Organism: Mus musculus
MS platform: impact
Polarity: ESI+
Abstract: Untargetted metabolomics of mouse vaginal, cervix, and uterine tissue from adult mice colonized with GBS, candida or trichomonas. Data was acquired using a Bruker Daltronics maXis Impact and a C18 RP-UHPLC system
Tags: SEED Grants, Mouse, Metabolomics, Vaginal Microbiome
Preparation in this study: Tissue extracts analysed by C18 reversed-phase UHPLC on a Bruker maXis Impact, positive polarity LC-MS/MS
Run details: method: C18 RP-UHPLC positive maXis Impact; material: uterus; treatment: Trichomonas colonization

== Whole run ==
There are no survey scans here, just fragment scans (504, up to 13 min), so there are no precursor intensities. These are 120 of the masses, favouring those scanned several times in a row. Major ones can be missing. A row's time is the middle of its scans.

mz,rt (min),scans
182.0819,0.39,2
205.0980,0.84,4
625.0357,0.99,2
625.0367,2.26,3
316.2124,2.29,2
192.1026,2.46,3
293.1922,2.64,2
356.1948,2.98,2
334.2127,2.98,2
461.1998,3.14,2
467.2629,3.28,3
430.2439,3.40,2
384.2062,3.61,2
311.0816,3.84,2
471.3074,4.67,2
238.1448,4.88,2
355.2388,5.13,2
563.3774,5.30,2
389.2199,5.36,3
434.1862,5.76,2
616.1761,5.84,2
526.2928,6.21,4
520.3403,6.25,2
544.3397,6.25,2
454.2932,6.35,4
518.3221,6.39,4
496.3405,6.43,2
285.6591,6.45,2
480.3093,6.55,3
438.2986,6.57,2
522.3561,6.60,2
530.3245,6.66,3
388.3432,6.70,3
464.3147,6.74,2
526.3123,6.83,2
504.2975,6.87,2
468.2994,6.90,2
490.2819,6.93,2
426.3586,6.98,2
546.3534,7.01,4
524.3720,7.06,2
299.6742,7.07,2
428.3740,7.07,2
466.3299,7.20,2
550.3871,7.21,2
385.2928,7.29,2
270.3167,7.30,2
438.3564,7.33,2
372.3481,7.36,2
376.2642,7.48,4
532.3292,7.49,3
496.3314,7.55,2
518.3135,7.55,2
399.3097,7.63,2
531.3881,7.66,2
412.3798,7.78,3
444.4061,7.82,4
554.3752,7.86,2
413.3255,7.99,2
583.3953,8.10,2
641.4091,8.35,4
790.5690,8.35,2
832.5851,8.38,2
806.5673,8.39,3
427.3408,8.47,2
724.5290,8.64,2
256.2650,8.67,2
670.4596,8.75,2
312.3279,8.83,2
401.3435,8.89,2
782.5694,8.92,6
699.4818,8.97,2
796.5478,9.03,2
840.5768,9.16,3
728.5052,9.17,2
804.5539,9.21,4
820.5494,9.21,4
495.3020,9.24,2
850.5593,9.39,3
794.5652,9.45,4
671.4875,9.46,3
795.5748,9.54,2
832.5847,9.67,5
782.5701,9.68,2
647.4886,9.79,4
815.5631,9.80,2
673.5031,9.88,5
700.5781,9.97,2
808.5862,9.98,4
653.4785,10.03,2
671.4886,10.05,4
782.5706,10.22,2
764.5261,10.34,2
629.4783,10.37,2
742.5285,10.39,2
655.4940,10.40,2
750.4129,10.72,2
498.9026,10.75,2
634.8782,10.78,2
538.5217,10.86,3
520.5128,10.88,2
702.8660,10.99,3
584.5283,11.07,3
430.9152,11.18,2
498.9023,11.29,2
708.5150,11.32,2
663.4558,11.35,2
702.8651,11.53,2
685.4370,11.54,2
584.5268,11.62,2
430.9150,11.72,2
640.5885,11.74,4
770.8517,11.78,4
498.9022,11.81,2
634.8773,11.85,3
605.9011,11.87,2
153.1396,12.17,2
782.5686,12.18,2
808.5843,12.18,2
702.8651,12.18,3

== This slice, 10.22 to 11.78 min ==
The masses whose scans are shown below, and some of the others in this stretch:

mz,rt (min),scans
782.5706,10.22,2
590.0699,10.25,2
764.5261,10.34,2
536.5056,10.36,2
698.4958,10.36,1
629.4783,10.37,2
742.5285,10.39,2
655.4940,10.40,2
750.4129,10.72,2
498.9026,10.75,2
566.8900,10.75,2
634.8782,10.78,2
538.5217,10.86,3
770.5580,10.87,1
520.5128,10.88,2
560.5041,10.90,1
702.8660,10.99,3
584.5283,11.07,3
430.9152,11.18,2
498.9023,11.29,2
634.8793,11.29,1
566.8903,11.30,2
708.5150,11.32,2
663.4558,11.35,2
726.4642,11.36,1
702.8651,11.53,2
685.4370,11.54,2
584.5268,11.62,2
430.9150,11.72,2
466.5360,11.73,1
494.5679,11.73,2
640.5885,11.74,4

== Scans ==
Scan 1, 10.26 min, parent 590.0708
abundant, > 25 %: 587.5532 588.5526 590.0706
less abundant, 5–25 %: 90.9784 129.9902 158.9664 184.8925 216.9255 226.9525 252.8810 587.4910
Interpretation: Likely inorganic or metal-containing ion. This scan alone may not settle the call. Confidence 0.78.

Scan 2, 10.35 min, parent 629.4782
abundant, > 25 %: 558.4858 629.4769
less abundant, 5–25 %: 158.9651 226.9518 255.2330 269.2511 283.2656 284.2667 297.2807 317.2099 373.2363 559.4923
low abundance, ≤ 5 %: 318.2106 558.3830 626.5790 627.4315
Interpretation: Composition C37H66NaO6+; not identified further.

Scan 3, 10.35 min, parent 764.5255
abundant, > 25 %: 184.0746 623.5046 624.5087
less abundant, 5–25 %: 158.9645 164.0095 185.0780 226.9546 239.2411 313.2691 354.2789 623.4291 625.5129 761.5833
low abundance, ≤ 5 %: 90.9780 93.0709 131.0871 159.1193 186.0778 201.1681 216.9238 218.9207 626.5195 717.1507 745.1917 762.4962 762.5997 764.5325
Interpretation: Composition C43H75NO8P+; not identified further.

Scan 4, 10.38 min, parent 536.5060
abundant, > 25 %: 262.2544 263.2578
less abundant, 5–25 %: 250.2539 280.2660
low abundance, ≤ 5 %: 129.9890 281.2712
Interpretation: A weak lead: Cer 34:2;O2, C34H65NO3, [M+H]+. Confidence 0.54.
Peaks:
- 280.2660 = C18H34NO+
- 262.2544 = C18H32N+
- 250.2539 = C17H32N+

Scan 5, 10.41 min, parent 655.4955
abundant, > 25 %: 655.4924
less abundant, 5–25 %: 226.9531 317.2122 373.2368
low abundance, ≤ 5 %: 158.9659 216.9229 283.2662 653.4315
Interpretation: Tentative composition C39H68NaO6+.
Peaks:
- 655.4924 = C39H68NaO6+ precursor
- 283.2662 = C18H35O2+

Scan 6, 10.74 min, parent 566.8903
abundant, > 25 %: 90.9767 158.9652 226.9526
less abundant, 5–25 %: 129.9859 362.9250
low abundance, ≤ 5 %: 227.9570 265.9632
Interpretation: Likely salt cluster ion. Confidence 0.80.

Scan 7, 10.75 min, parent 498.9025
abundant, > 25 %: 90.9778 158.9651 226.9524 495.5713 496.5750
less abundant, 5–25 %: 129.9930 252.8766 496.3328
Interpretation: Likely salt cluster ion. Confidence 0.80.

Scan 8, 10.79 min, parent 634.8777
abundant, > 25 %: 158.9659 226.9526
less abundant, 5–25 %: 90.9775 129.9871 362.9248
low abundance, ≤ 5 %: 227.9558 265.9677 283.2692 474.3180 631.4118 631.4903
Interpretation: Likely salt cluster ion. Confidence 0.80.

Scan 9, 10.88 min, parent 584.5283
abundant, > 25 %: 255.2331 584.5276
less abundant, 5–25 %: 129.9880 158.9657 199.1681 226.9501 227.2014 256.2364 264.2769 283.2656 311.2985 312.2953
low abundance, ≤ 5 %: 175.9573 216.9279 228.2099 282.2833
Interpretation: Candidate ion formulas, none certain: C35H70NO5+, score 0.47. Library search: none.

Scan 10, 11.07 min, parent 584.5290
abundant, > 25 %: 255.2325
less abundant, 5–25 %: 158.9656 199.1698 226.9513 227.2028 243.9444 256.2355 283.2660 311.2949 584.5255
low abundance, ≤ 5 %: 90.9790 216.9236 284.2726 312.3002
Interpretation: Candidate ion formulas, none certain: C35H70NO5+, score 0.47. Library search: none.

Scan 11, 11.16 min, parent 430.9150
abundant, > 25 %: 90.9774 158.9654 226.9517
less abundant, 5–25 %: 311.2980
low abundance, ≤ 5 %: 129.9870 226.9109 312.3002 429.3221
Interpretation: Likely salt cluster ion. Confidence 0.84.

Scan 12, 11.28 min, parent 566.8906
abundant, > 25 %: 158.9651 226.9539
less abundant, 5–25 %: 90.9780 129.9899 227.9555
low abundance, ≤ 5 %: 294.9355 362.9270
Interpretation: Likely salt cluster ion. Confidence 0.80.

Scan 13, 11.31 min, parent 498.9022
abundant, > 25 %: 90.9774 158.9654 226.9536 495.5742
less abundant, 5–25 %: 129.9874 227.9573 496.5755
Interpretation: Likely salt cluster ion. Confidence 0.96.

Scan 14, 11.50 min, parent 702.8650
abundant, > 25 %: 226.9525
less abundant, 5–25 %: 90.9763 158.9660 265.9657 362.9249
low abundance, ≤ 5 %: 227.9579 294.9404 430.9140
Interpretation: Likely salt cluster ion. This scan alone may not settle the call. Confidence 0.65.

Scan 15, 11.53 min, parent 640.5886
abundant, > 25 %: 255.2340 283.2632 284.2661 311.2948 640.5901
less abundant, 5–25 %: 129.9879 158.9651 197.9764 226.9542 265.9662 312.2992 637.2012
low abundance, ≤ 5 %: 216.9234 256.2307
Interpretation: Candidate ion formulas, none certain: C39H78NO5+, score 0.55. Assuming C39H78NO5+: peaks explained: 311.2948 C20H39O2+, 283.2632 C18H35O2+, 255.2340 C16H31O2+. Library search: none.

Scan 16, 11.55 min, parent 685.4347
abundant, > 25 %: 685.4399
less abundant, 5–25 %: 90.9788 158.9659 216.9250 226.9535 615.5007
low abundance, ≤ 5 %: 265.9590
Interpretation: Tentative composition C42H63NaO4P+. Another ion of the same compound would help confirm this.

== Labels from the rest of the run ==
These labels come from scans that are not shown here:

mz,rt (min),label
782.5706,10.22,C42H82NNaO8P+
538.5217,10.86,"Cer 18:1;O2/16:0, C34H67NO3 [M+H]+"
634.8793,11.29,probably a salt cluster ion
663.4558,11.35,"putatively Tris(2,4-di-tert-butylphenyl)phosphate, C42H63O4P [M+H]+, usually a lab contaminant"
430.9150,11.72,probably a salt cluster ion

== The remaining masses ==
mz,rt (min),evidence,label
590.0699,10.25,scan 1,probably an inorganic or metal-containing ion
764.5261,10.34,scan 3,probably C43H75NO8P+
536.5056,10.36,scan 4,"tentatively Cer 34:2;O2, C34H65NO3 [M+H]+"
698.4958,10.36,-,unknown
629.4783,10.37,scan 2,probably C37H66NaO6+
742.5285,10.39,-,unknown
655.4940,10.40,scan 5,tentatively C39H68NaO6+
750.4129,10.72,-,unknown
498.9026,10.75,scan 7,probably a salt cluster ion
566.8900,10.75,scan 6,probably a salt cluster ion
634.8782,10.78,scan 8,probably a salt cluster ion
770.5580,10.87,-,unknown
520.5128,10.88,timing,probably [M+H-H2O]+ of the molecule that gives 538.5217 (Cer 18:1;O2/16:0)
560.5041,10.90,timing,probably [M+Na]+ of the molecule that gives 538.5217 (Cer 18:1;O2/16:0)
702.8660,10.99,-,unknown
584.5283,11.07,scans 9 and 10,unknown
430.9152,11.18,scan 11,probably a salt cluster ion
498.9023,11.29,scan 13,probably a salt cluster ion
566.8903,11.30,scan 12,probably a salt cluster ion
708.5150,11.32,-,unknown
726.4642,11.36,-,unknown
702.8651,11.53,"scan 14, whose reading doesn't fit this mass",unknown
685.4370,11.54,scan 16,tentatively C42H63NaO4P+
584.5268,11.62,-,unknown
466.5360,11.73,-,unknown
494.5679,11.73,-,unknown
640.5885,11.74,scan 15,unknown

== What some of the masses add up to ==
- At 10.86 min, 3 masses probably come from one molecule, Cer 18:1;O2/16:0 (C34H67NO3): 538.5217 [M+H]+, 560.5041 [M+Na]+ and 520.5128 [M+H-H2O]+.